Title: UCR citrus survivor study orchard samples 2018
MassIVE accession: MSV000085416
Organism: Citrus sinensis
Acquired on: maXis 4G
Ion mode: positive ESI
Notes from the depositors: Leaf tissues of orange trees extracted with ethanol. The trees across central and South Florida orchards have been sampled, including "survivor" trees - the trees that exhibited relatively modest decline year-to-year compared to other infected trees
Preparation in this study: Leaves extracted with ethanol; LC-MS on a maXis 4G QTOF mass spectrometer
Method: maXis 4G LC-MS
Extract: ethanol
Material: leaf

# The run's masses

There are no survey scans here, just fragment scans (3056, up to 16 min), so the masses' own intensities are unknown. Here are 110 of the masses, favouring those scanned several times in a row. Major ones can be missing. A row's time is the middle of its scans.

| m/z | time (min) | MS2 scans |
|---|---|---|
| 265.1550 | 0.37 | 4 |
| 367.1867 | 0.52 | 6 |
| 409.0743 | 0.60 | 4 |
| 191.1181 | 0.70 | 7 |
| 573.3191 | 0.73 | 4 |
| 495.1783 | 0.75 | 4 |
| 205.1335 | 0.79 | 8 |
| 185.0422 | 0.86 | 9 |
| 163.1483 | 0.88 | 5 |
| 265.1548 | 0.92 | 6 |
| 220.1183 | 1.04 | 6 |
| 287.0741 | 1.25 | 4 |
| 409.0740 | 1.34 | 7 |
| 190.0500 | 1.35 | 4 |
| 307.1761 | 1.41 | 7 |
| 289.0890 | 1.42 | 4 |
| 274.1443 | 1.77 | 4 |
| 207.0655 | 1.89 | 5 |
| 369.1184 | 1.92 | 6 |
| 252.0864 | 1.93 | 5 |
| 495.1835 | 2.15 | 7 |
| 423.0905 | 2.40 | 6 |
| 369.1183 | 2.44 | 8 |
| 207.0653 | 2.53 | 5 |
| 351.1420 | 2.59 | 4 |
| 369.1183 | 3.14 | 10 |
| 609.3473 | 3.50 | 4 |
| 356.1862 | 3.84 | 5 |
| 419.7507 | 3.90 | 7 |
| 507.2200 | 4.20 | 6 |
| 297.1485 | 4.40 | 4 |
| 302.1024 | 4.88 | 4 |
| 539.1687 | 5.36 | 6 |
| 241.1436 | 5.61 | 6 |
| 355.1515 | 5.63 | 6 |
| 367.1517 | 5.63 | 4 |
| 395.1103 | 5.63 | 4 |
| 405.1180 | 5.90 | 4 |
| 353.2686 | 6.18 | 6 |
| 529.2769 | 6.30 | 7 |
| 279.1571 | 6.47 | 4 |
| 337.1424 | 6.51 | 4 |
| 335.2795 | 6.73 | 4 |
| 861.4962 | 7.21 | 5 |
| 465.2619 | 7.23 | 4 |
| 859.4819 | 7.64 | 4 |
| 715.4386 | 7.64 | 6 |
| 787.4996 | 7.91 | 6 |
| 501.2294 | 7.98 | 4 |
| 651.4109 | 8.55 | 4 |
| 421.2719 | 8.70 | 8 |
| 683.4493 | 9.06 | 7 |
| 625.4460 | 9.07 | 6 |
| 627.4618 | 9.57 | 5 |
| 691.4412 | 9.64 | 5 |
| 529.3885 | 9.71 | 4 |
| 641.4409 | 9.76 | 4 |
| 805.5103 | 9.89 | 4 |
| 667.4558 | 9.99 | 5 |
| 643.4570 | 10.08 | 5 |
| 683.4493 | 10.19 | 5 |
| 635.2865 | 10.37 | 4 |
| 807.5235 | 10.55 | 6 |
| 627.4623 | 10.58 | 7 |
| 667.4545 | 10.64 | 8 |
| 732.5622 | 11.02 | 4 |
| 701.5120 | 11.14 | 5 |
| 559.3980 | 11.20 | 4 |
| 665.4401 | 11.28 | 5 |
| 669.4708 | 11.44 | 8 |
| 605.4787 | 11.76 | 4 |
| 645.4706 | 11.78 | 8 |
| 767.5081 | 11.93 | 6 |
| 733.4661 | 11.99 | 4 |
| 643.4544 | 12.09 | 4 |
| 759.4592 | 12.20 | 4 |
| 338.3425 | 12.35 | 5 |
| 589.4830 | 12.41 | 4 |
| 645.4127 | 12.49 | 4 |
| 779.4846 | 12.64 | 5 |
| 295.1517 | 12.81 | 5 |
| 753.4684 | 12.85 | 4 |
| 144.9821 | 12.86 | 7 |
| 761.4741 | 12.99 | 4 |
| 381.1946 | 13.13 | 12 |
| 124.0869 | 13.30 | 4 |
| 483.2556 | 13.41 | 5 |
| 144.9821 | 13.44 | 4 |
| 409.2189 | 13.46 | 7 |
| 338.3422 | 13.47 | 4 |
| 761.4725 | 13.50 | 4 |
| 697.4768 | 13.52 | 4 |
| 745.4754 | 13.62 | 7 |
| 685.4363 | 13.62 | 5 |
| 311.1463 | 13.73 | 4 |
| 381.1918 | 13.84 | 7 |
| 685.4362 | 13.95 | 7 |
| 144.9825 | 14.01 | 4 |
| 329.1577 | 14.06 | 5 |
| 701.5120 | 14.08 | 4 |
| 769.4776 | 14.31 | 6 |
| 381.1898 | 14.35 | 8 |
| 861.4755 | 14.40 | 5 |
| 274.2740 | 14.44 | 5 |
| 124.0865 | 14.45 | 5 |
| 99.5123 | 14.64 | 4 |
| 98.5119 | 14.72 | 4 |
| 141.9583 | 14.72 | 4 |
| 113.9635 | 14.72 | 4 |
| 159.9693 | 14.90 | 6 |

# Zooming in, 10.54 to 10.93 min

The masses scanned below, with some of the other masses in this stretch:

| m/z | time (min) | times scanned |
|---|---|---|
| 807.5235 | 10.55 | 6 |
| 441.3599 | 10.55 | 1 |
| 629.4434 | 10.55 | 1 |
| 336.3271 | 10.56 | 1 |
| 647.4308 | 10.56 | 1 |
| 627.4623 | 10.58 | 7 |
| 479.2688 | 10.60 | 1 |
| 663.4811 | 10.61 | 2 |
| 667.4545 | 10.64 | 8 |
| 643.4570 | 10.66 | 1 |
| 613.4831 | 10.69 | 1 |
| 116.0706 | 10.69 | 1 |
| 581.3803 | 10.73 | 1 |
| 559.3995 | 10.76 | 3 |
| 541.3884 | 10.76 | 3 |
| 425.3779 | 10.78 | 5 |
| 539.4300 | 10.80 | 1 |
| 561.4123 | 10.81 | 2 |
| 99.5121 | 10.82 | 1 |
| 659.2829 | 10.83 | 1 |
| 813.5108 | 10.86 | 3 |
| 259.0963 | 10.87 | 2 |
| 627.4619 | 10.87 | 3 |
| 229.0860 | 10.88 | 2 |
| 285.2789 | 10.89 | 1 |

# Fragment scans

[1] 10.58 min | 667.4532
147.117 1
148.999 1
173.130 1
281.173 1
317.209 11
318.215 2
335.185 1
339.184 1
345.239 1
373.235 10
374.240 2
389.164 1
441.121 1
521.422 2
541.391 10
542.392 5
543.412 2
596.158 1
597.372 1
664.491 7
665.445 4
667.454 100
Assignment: Tentative composition C39H64NaO7+. This scan alone may not settle the call.

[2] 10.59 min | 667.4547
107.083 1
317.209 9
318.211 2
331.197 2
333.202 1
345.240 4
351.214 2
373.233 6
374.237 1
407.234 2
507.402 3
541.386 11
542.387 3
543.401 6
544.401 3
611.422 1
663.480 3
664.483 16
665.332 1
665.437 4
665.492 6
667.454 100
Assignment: Tentative composition C39H64NaO7+.

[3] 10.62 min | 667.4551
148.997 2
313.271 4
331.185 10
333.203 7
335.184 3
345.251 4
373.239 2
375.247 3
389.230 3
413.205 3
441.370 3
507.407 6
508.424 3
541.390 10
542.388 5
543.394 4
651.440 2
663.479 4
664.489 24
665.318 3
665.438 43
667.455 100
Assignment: Tentative composition C39H64NaO7+. This scan alone may not settle the call.

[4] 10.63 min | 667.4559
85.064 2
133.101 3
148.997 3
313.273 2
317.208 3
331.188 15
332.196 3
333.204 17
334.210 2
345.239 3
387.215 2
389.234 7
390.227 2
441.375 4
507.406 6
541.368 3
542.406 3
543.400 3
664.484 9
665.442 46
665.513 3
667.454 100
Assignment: Tentative composition C39H64NaO7+. This scan alone may not settle the call.

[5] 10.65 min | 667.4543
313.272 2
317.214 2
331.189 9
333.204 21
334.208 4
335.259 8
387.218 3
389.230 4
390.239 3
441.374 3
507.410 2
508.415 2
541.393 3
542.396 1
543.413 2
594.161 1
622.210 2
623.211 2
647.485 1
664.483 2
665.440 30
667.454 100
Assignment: Tentative composition C39H64NaO7+. This scan alone may not settle the call.

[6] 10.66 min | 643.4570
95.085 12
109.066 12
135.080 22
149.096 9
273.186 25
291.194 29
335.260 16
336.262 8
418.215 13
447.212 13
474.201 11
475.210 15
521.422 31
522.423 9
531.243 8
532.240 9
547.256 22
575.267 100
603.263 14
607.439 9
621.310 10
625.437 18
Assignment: Small ions: 109.066 C7H9O+, 95.085 C7H11+.

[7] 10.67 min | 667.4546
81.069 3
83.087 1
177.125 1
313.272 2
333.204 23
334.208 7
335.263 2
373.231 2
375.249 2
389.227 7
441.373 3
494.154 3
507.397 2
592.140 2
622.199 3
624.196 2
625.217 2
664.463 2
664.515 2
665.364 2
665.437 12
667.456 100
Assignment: Tentative composition C39H64NaO7+. This scan alone may not settle the call.

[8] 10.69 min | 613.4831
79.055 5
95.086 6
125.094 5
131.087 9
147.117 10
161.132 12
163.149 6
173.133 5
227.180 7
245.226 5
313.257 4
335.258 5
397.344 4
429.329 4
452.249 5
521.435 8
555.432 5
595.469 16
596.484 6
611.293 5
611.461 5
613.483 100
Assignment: Composition C39H65O5+; not identified further.

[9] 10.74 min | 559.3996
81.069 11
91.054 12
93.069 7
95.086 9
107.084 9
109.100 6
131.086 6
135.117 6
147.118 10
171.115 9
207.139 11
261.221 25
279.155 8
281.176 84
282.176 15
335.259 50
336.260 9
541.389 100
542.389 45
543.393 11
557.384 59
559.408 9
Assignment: Neutral losses: H2O to 541.389. Tentative composition C34H55O6+.

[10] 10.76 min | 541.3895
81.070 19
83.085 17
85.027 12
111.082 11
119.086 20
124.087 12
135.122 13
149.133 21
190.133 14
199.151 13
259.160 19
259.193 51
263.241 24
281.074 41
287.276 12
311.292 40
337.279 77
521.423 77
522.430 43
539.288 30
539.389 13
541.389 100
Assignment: Tentative composition C34H53O5+. This scan alone may not settle the call. Much of the strong signal is not assigned to this ion.

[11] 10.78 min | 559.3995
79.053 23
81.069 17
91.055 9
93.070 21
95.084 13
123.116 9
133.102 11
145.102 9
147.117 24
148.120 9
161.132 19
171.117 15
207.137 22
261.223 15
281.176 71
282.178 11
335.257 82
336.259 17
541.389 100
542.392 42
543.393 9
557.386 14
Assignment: Neutral losses: H2O to 541.389. Tentative composition C34H55O6+.

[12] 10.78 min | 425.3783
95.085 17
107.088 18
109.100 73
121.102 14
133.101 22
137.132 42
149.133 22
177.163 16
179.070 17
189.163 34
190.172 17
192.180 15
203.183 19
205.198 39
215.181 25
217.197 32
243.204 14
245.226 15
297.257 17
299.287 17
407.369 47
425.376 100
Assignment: Neutral losses: H2O to 407.369. Composition C30H49O+; not identified further.

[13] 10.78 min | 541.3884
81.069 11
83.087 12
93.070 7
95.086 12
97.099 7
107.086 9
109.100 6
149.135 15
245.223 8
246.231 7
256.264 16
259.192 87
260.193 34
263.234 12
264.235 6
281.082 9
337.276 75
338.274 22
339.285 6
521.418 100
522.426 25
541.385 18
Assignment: Tentative composition C34H53O5+. This scan alone may not settle the call.

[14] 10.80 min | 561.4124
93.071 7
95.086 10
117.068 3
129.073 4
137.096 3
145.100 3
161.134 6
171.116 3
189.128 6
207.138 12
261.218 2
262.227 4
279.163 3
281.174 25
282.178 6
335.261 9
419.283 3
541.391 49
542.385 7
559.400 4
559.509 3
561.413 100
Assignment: Composition C32H58NaO6+; not identified further. Another ion of the same compound would help confirm this.

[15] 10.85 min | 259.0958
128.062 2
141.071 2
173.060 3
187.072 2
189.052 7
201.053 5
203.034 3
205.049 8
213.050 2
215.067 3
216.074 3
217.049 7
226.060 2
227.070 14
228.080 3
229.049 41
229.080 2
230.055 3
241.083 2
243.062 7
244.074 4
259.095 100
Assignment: Ion C15H15O4+, likely [M+H]+ of C15H14O4; structure open. Likely class: Coumarins and derivatives.
Possible structures for C15H14O4 [M+H]+ (probability):
Xanthoxyletin, COc1c2c(cc3oc(=O)ccc13)OC(C)(C)C=C2, p=24%
5-Methoxyseselin, COc1cc2c(c3oc(=O)ccc13)C=CC(C)(C)O2, p=7%
none of these, p=69%

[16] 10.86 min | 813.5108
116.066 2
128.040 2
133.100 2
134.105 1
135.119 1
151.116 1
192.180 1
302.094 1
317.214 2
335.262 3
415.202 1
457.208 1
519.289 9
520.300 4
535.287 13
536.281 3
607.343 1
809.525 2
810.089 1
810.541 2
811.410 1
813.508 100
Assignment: Tentative composition C45H74NaO11+. This scan alone may not settle the call.

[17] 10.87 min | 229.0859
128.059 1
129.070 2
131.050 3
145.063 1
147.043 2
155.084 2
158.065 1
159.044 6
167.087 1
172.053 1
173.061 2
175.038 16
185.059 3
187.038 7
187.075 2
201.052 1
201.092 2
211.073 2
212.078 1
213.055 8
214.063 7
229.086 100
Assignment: Ion C14H13O3+, likely [M+H]+ of C14H12O3; structure open.
Possible structures for C14H12O3 [M+H]+ (probability):
Seselin, CC1(C)C=Cc2c(ccc3ccc(=O)oc23)O1, p=19%
Xanthyletin, CC1(C)C=Cc2cc3ccc(=O)oc3cc2O1, p=11%
none of these, p=70%

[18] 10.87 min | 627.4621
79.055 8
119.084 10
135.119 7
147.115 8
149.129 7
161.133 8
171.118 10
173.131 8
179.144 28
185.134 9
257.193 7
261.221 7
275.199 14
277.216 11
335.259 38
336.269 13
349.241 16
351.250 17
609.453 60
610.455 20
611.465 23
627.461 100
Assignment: Neutral losses: H2O to 609.453. Tentative composition C39H63O6+. This scan alone may not settle the call.

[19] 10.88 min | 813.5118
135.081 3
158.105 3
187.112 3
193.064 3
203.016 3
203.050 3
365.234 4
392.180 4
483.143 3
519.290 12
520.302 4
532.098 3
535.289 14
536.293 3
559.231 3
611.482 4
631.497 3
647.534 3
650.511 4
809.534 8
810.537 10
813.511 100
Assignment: Tentative composition C45H74NaO11+. This scan alone may not settle the call.

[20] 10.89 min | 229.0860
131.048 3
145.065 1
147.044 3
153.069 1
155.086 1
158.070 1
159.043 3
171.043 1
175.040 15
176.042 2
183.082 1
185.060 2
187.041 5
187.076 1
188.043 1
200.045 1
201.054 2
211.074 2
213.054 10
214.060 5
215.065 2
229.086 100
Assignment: Ion C14H13O3+, likely [M+H]+ of C14H12O3; structure open.
Possible structures for C14H12O3 [M+H]+ (probability):
Seselin, CC1(C)C=Cc2c(ccc3ccc(=O)oc23)O1, p=19%
Xanthyletin, CC1(C)C=Cc2cc3ccc(=O)oc3cc2O1, p=11%
none of these, p=70%

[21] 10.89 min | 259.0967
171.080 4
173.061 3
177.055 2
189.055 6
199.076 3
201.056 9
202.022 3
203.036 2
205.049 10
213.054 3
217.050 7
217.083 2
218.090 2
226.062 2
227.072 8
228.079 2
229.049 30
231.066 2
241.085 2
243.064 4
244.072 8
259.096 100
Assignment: Neutral losses: CH4O to 227.072, C3H6 to 217.050, C2H6O to 213.054. Ion C15H15O4+, likely [M+H]+ of C15H14O4; structure open.
Possible structures for C15H14O4 [M+H]+ (probability):
Xanthoxyletin, COc1c2c(cc3oc(=O)ccc13)OC(C)(C)C=C2, p=24%
5-Methoxyseselin, COc1cc2c(c3oc(=O)ccc13)C=CC(C)(C)O2, p=7%
none of these, p=69%

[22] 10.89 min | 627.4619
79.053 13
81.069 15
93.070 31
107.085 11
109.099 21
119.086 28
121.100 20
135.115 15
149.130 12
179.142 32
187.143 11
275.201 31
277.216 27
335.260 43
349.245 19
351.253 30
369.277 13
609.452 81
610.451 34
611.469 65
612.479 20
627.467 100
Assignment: Neutral losses: H2O to 609.452. Small ions: 119.086 C9H11+, 107.085 C8H11+, 93.070 C7H9+, 79.053 C6H7+.

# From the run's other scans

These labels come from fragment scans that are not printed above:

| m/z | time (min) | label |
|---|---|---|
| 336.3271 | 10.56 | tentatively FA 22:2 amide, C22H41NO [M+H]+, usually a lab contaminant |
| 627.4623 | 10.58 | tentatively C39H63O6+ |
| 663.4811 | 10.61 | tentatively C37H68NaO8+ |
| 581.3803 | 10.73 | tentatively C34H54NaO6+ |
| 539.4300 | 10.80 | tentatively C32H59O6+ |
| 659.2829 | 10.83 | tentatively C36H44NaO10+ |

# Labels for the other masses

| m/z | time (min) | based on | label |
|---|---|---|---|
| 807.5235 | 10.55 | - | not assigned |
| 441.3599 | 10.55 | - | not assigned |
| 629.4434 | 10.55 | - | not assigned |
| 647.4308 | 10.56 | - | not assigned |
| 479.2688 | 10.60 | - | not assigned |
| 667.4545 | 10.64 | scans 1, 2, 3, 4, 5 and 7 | tentatively C39H64NaO7+ |
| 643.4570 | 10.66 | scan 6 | not assigned |
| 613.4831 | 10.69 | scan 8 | probably C39H65O5+ |
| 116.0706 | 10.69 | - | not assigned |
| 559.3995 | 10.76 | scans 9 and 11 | tentatively C34H55O6+ |
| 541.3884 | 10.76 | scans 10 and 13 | tentatively C34H53O5+ (the spectrum may be mixed) |
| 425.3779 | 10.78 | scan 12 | probably C30H49O+ |
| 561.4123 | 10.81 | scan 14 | probably C32H58NaO6+ |
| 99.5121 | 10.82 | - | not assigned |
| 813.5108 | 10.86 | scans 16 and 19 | tentatively C45H74NaO11+ |
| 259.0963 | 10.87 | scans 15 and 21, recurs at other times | probably C15H14O4 [M+H]+ (perhaps background, or a peak's tail) |
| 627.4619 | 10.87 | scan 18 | tentatively C39H63O6+ |
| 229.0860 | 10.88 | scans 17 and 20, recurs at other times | probably C14H12O3 [M+H]+ (perhaps background, or a peak's tail) |
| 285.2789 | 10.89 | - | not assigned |